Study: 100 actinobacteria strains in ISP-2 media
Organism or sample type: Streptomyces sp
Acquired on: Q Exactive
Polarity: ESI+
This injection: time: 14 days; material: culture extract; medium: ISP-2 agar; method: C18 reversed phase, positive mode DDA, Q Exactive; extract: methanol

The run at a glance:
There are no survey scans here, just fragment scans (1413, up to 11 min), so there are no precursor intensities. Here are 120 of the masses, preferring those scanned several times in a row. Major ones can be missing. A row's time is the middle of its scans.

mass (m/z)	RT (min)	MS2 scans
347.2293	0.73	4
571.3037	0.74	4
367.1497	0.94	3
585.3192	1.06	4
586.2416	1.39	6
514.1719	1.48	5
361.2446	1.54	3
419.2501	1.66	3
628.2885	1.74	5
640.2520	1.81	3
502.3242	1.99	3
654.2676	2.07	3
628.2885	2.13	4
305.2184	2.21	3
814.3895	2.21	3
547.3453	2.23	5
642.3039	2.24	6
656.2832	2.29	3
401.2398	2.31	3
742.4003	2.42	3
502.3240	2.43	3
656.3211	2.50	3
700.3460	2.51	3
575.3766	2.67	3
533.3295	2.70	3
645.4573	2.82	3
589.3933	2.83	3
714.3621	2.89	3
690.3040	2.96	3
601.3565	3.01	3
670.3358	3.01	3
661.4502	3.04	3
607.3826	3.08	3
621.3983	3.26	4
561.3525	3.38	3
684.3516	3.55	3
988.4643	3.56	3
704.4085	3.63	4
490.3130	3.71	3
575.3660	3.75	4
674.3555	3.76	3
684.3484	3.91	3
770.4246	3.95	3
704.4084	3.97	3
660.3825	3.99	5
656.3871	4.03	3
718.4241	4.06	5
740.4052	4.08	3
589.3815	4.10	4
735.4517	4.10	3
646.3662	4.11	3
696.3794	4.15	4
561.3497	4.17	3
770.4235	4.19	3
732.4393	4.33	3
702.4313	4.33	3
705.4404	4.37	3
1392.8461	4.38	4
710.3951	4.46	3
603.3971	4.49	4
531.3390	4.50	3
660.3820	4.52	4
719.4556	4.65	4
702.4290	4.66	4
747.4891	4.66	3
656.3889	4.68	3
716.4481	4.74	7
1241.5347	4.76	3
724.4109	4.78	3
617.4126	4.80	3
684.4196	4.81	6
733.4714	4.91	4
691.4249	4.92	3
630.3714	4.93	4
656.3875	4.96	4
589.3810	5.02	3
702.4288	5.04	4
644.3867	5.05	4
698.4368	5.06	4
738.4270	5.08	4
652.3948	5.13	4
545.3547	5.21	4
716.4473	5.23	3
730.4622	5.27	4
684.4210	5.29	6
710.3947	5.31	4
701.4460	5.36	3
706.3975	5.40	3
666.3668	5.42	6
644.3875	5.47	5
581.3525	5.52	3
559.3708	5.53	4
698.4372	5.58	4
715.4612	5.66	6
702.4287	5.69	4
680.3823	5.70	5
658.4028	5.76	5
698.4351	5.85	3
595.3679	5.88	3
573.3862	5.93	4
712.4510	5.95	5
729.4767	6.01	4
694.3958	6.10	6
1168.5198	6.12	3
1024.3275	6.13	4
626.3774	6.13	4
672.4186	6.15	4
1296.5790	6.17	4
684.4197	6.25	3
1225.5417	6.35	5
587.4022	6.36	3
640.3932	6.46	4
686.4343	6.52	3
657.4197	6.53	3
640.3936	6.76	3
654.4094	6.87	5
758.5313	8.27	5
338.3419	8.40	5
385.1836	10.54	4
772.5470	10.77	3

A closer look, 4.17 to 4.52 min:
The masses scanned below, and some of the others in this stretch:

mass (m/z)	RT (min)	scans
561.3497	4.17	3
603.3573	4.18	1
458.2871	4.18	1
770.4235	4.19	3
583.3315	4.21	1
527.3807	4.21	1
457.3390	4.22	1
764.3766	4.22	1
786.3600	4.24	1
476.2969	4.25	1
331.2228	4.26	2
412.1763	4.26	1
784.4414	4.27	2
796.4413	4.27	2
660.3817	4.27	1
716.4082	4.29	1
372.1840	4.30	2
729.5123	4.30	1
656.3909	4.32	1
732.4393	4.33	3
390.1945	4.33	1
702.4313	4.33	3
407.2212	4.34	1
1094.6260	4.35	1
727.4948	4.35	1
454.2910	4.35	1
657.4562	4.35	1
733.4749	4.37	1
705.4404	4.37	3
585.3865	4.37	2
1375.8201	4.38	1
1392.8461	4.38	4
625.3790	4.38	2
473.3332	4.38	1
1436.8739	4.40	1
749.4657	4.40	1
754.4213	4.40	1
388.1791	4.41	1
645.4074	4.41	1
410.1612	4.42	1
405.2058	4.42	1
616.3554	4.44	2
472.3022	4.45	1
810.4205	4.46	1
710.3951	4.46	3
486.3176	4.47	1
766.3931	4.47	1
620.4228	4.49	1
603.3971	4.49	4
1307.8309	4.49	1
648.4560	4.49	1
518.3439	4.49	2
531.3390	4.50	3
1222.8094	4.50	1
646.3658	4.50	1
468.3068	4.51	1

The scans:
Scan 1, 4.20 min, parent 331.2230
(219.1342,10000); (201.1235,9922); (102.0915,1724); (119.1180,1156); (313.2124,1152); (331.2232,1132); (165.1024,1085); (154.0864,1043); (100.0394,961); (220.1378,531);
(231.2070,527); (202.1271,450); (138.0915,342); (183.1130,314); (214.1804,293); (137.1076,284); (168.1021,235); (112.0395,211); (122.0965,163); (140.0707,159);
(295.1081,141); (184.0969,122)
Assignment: C16H31N2O5+; most likely C16H30N2O5 as [M+H]+. No structure assigned. Class: Fatty Acyls.
Annotated peaks:
100.0394 C4H6NO2+
102.0915 C5H12NO+
119.1180 C5H15N2O+
154.0864 C8H12NO2+
165.1024 C9H13N2O+
219.1342 C9H19N2O4+
231.2070 C12H27N2O2+
313.2124 C16H29N2O4+
331.2232 C16H31N2O5+ (precursor)

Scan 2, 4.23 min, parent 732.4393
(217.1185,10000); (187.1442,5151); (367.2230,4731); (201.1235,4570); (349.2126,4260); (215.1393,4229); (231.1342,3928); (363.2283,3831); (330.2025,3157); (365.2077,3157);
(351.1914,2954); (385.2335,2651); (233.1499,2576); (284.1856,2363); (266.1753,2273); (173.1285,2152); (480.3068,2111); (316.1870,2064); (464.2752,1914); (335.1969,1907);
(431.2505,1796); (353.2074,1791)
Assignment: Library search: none. No confident formula.

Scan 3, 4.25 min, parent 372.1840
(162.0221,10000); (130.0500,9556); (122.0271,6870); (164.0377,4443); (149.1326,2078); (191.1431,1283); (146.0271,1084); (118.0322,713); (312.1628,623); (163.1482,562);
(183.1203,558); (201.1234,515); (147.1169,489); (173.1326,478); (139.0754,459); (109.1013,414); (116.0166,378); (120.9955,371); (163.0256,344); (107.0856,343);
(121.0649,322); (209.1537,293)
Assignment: C18H30NO5S+; most likely C18H29NO5S as [M+H]+. No structure assigned. Class: Carboxylic acids and derivatives.
Annotated peaks:
109.1013 C8H13+
118.0322 C4H8NOS+
122.0271 C3H8NO2S+
130.0500 C5H8NO3+
139.0754 C8H11O2+
146.0271 C5H8NO2S+
147.1169 C11H15+
149.1326 C11H17+
162.0221 C5H8NO3S+
163.1482 C12H19+
164.0377 C5H10NO3S+
173.1326 C13H17+
183.1203 C11H19S+
191.1431 C13H19O+
312.1628 C16H26NO3S+

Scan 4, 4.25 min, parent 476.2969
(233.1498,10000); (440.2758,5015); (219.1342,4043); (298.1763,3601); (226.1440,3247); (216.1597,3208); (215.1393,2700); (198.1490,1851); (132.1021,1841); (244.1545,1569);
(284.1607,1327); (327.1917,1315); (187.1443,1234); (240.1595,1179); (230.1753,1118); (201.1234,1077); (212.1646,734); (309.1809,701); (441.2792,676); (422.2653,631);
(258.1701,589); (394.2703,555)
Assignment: C22H42N3O8+; most likely C22H41N3O8 as [M+H]+. No structure assigned.
Annotated peaks:
132.1021 C6H14NO2+
187.1443 C9H19N2O2+
198.1490 C11H20NO2+
212.1646 C12H22NO2+
215.1393 C10H19N2O3+
216.1597 C11H22NO3+
219.1342 C9H19N2O4+
226.1440 C12H20NO3+
230.1753 C12H24NO3+
233.1498 C10H21N2O4+
240.1595 C13H22NO3+
244.1545 C12H22NO4+
258.1701 C13H24NO4+
284.1607 C13H22N3O4+
298.1763 C14H24N3O4+
327.1917 C16H27N2O5+
394.2703 C21H36N3O4+
422.2653 C22H36N3O5+
440.2758 C22H38N3O6+

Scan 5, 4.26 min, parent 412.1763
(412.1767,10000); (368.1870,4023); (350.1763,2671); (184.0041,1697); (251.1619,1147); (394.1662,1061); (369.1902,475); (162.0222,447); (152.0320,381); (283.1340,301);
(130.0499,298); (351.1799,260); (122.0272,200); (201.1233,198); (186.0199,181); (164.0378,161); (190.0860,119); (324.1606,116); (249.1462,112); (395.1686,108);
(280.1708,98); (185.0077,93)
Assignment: C18H31NNaO6S+; most likely C18H31NO6S as [M+Na]+. No structure assigned. Class: Carboxylic acids and derivatives. Another ion of the same compound would help confirm this.
Annotated peaks:
122.0272 C3H8NO2S+
130.0499 C5H8NO3+
152.0320 C5H7NNaO3+
162.0222 C5H8NO3S+
184.0041 C5H7NNaO3S+
186.0199 C5H9NNaO3S+
251.1619 C13H24NaO3+
283.1340 C13H24NaO3S+
350.1763 C17H29NNaO3S+
368.1870 C17H31NNaO4S+
394.1662 C18H29NNaO5S+
412.1767 C18H31NNaO6S+ (precursor)

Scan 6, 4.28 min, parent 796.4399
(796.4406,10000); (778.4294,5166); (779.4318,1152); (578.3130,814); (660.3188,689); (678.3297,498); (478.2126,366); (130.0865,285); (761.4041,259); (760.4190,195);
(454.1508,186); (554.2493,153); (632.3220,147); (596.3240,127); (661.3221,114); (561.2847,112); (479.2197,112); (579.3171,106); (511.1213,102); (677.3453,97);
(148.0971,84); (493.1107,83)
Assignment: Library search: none. No confident formula. Mass differences fit H2O to 778.4294. Low-mass fragments fit 130.0865 C6H12NO2+.

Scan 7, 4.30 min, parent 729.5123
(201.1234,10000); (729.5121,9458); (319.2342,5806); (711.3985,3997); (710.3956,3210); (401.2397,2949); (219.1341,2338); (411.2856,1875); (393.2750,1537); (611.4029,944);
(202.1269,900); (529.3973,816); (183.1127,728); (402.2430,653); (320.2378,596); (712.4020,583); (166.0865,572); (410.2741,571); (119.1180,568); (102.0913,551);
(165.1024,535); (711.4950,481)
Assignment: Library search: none. No confident formula. Low-mass fragments fit 165.1024 C9H13N2O+, 119.1180 C5H15N2O+.

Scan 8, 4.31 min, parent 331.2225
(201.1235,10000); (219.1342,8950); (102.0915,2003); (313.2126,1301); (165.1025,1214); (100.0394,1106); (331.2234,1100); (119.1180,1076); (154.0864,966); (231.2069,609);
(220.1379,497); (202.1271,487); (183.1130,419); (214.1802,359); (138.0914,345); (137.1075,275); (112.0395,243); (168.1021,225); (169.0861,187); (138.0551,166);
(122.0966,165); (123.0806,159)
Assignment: C16H31N2O5+; most likely C16H30N2O5 as [M+H]+. No structure assigned. Class: Fatty Acyls.
Annotated peaks:
100.0394 C4H6NO2+
102.0915 C5H12NO+
119.1180 C5H15N2O+
154.0864 C8H12NO2+
165.1025 C9H13N2O+
183.1130 C9H15N2O2+
219.1342 C9H19N2O4+
231.2069 C12H27N2O2+
313.2126 C16H29N2O4+
331.2234 C16H31N2O5+ (precursor)

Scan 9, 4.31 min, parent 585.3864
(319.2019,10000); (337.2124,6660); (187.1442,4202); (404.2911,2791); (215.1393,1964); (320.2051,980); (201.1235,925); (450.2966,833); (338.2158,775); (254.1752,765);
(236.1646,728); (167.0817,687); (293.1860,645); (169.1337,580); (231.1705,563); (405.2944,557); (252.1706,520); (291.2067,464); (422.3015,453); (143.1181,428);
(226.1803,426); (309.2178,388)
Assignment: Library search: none. Candidate ion formulas, none certain: C29H53N4O8+, score 0.12. Low-mass fragments fit 169.1337 C9H17N2O+, 167.0817 C8H11N2O2+.

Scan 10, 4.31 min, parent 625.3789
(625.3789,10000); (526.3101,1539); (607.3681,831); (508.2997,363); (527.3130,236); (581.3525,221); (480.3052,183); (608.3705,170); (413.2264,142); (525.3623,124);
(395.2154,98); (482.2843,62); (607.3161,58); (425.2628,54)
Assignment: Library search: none. Candidate ion formulas, none certain: C40H50FN2O3+, score 0.89; C31H53N4O9+, score 0.10. Top candidate: [M+H]+ of C40H49FN2O3. Under C40H50FN2O3+: assigned ions: 607.3681 C40H48FN2O2+, 581.3525 C38H46FN2O2+, 525.3623 C36H46FN2+, 482.2843 C33H37FNO+, 480.3052 C34H39FN+, 413.2264 C29H30FO+, 395.2154 C29H28F+. Mass differences fit H2O to 607.3681.

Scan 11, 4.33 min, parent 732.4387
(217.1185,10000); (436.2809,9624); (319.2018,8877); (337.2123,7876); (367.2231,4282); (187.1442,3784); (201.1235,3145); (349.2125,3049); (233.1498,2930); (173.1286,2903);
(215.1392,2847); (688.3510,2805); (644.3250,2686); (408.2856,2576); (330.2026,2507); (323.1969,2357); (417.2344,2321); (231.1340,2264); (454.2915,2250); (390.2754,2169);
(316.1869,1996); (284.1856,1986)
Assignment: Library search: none. No confident formula.

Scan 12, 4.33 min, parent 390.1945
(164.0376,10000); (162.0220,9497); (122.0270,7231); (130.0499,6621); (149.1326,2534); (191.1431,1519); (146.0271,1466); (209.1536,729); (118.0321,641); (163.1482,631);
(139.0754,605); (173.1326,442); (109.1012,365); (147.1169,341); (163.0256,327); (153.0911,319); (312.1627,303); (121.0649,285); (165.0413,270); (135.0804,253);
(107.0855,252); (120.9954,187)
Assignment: Appears at about the same time as scan 5, and the two masses fit one molecule, C18H31NO6S, as [M+Na]+ there and [M+H]+ here. That would make the ion C18H32NO6S+.
Annotated peaks:
118.0321 C4H8NOS+
122.0270 C3H8NO2S+
130.0499 C5H8NO3+
139.0754 C8H11O2+
146.0271 C5H8NO2S+
149.1326 C11H17+
162.0220 C5H8NO3S+
163.1482 C12H19+
164.0376 C5H10NO3S+
173.1326 C13H17+
191.1431 C13H19O+
209.1536 C13H21O2+

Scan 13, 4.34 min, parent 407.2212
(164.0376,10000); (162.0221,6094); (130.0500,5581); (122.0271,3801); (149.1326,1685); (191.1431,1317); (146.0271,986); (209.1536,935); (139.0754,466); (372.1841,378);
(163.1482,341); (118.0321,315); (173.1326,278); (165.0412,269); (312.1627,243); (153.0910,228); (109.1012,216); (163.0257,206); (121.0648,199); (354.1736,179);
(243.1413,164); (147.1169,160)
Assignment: Appears at about the same time as scan 5, and together they fit one molecule, C18H31NO6S, as [M+Na]+ there and [M+NH4]+ here. So this ion is probably C18H35N2O6S+.
Annotated peaks:
122.0271 C3H8NO2S+
130.0500 C5H8NO3+
139.0754 C8H11O2+
146.0271 C5H8NO2S+
149.1326 C11H17+
162.0221 C5H8NO3S+
164.0376 C5H10NO3S+
191.1431 C13H19O+
209.1536 C13H21O2+

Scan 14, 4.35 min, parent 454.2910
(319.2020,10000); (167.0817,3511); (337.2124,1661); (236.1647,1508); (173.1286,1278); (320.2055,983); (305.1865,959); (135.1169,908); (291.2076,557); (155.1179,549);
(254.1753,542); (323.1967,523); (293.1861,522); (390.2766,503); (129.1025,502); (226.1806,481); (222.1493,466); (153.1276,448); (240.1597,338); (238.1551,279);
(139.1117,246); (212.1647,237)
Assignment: Best ion formula, uncertain: C23H40N3O6+.
Annotated peaks:
129.1025 C6H13N2O+
135.1169 C10H15+
153.1276 C10H17O+
155.1179 C8H15N2O+
167.0817 C8H11N2O2+
173.1286 C8H17N2O2+
222.1493 C13H20NO2+
226.1806 C13H24NO2+
236.1647 C14H22NO2+
254.1753 C14H24NO3+
291.2076 C17H27N2O2+
293.1861 C16H25N2O3+
305.1865 C17H25N2O3+
319.2020 C18H27N2O3+
323.1967 C17H27N2O4+
337.2124 C18H29N2O4+
390.2766 C22H36N3O3+

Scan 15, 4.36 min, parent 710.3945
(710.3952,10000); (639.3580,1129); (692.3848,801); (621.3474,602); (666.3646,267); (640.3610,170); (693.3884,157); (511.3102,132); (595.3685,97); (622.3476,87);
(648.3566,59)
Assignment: Level 4: C45H55F2NO2P+.
Annotated peaks:
595.3685 C40H52O2P+
710.3952 C45H55F2NO2P+ (precursor)

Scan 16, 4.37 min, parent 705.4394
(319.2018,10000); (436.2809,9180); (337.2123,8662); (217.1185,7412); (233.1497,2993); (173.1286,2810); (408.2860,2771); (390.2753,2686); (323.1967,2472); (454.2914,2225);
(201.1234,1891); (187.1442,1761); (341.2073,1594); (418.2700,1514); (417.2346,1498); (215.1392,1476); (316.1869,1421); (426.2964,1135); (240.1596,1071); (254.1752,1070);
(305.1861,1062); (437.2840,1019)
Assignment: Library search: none. No confident formula.

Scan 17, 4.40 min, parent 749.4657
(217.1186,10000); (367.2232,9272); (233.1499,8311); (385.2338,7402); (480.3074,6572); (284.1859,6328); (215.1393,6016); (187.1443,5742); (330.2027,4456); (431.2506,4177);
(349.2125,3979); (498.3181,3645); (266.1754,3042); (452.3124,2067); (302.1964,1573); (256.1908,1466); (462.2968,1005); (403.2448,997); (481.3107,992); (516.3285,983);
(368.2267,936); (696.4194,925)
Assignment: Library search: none. No confident formula.

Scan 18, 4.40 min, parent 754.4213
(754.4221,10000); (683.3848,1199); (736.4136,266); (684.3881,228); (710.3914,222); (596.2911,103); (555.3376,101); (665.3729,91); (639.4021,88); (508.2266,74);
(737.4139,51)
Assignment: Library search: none. No confident formula. Mass differences fit H2O to 736.4136.

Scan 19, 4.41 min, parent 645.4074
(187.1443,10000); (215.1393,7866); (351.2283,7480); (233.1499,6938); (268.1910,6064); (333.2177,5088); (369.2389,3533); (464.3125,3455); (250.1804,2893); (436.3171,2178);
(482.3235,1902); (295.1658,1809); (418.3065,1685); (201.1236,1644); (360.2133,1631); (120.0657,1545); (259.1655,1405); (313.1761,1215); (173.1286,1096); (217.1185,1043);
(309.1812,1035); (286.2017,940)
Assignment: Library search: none. No confident formula. Low-mass fragments fit 120.0657 C4H10NO3+.

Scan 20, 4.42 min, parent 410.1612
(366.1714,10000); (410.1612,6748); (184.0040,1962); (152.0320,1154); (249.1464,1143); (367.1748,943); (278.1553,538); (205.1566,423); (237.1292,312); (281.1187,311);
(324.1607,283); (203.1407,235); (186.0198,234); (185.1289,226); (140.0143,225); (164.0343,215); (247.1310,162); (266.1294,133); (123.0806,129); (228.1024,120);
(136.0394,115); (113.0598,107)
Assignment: Composition C18H29NNaO6S+; not identified further. Class: Carboxylic acids and derivatives. Another ion of the same compound would help confirm this.
Annotated peaks:
152.0320 C5H7NNaO3+
184.0040 C5H7NNaO3S+
205.1566 C12H22NaO+
249.1464 C13H22NaO3+
278.1553 C14H25NNaOS+
366.1714 C17H29NNaO4S+
410.1612 C18H29NNaO6S+ (precursor)

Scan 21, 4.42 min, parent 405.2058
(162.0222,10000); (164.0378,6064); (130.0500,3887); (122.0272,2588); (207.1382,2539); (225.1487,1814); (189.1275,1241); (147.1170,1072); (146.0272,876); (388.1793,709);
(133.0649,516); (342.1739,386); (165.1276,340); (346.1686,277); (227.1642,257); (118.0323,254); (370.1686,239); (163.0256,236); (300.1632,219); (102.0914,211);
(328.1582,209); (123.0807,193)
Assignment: C18H33N2O6S+; most likely C18H29NO6S as [M+NH4]+. No structure assigned. Class: Carboxylic acids and derivatives.
Annotated peaks:
122.0272 C3H8NO2S+
130.0500 C5H8NO3+
133.0649 C9H9O+
146.0272 C5H8NO2S+
147.1170 C11H15+
162.0222 C5H8NO3S+
164.0378 C5H10NO3S+
189.1275 C13H17O+
207.1382 C13H19O2+
225.1487 C13H21O3+
388.1793 C18H30NO6S+

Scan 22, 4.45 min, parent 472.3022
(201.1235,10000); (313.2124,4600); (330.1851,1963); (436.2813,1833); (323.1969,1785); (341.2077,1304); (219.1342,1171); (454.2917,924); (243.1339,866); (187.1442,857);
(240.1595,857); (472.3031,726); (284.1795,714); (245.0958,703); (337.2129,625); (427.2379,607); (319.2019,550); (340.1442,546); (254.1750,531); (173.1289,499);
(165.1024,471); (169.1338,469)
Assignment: Best ion formula, uncertain: C23H42N3O7+.
Annotated peaks:
165.1024 C9H13N2O+
169.1338 C9H17N2O+
173.1289 C8H17N2O2+
187.1442 C9H19N2O2+
219.1342 C9H19N2O4+
240.1595 C13H22NO3+
243.1339 C11H19N2O4+
245.0958 C18H13O+
254.1750 C14H24NO3+
313.2124 C16H29N2O4+
323.1969 C17H27N2O4+
337.2129 C18H29N2O4+
341.2077 C17H29N2O5+
436.2813 C23H38N3O5+
454.2917 C23H40N3O6+
472.3031 C23H42N3O7+ (precursor)

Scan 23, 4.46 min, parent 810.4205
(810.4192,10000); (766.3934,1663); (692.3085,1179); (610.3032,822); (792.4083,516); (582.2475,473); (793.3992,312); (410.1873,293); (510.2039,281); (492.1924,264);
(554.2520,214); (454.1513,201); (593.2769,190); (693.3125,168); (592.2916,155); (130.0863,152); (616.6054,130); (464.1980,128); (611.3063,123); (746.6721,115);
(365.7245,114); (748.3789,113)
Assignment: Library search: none. No confident formula. Mass differences fit H2O to 792.4083. Low-mass fragments fit 130.0863 C6H12NO2+.

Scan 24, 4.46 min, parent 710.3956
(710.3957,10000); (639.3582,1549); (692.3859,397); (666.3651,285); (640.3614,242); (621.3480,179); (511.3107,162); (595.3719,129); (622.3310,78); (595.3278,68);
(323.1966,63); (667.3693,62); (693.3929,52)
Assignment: Precursor ion composition C41H50F2N7O2+; no structure assigned.
Annotated peaks:
323.1966 C18H23N6+
622.3310 C36H41FN7O2+
666.3651 C40H46F2N5O2+
692.3859 C41H48F2N7O+
710.3957 C41H50F2N7O2+ (precursor)

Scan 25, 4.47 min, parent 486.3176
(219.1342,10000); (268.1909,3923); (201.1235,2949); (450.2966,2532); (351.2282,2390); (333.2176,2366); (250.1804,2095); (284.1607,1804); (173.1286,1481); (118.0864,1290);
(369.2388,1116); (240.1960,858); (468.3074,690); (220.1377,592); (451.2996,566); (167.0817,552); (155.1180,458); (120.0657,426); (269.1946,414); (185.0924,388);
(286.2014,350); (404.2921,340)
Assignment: C24H44N3O7+; most likely C24H43N3O7 as [M+H]+. No structure assigned.
Annotated peaks:
118.0864 C5H12NO2+
120.0657 C4H10NO3+
155.1180 C8H15N2O+
167.0817 C8H11N2O2+
173.1286 C8H17N2O2+
219.1342 C9H19N2O4+
240.1960 C14H26NO2+
250.1804 C15H24NO2+
268.1909 C15H26NO3+
284.1607 C13H22N3O4+
351.2282 C19H31N2O4+
369.2388 C19H33N2O5+
450.2966 C24H40N3O5+
468.3074 C24H42N3O6+

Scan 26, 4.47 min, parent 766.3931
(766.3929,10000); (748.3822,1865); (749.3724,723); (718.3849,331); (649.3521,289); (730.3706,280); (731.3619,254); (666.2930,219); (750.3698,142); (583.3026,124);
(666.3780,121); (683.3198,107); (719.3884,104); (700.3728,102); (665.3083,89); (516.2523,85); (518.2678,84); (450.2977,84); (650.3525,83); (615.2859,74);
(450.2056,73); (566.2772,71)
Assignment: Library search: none. No confident formula. Mass differences fit H2O to 748.3822, 2 H2O to 730.3706.

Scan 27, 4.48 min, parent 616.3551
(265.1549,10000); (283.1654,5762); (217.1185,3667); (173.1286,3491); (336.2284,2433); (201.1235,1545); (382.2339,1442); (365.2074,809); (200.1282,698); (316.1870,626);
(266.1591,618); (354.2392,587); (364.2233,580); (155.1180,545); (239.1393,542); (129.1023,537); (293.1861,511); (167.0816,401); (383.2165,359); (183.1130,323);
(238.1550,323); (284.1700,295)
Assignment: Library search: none. Candidate ion formulas, none certain: C28H50N5O10+, score 0.12. Low-mass fragments fit 155.1180 C8H15N2O+, 129.1023 C6H13N2O+.

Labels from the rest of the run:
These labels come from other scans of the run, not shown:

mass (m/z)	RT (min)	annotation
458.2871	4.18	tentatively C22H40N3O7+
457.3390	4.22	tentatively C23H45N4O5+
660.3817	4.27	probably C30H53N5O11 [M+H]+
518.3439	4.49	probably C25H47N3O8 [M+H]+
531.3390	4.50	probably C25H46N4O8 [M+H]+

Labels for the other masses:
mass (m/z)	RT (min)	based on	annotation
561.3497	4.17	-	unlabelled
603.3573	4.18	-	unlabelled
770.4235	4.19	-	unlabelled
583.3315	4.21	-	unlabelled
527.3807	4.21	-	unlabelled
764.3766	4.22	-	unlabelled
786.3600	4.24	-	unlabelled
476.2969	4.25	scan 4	probably C22H41N3O8 [M+H]+
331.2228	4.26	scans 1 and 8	probably C16H30N2O5 [M+H]+
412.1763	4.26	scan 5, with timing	probably [M+Na]+ of the molecule that gives 390.1945 (C18H31NO6S)
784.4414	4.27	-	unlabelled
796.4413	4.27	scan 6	unlabelled
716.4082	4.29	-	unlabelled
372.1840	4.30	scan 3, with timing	probably [M+H-H2O]+ of the molecule that gives 390.1945 (C18H31NO6S)
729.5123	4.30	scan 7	unlabelled
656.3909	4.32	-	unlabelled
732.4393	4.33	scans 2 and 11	unlabelled
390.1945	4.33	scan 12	probably C18H31NO6S [M+H]+
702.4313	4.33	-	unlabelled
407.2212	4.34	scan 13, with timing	probably [M+NH4]+ of the molecule that gives 390.1945 (C18H31NO6S)
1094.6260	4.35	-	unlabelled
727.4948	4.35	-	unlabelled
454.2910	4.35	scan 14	tentatively C23H40N3O6+
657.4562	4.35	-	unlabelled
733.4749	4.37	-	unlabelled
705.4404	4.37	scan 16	unlabelled
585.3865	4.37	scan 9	unlabelled
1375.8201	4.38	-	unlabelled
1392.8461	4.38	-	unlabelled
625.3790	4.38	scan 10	unlabelled
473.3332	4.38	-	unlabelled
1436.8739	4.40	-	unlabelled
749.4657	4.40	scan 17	unlabelled
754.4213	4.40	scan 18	unlabelled
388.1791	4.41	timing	probably [M+H]+ of the molecule that gives 405.2058 (C18H29NO6S)
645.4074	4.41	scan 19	unlabelled
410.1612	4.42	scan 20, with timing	probably [M+Na]+ of the molecule that gives 405.2058 (C18H29NO6S)
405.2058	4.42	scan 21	probably C18H29NO6S [M+NH4]+
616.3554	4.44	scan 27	unlabelled
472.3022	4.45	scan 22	tentatively C23H42N3O7+
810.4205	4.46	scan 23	unlabelled
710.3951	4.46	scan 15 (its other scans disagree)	C45H55F2NO2P+
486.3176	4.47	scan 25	probably C24H43N3O7 [M+H]+
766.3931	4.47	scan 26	unlabelled
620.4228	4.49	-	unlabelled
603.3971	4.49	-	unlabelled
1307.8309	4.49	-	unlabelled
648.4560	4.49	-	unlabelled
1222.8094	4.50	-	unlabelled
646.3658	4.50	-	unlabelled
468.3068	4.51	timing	probably [M+H-H2O]+ of the molecule that gives 486.3176 (C24H43N3O7)

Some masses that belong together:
- At 4.33 min, 4 masses probably come from one molecule, C18H31NO6S: 390.1945 [M+H]+, 412.1763 [M+Na]+, 407.2212 [M+NH4]+ and 372.1840 [M+H-H2O]+.
- At 4.42 min, 3 masses probably come from one molecule, C18H29NO6S: 405.2058 [M+NH4]+, 388.1791 [M+H]+ and 410.1612 [M+Na]+.
- At 4.47 min, 2 masses probably come from one molecule, C24H43N3O7: 486.3176 [M+H]+ and 468.3068 [M+H-H2O]+.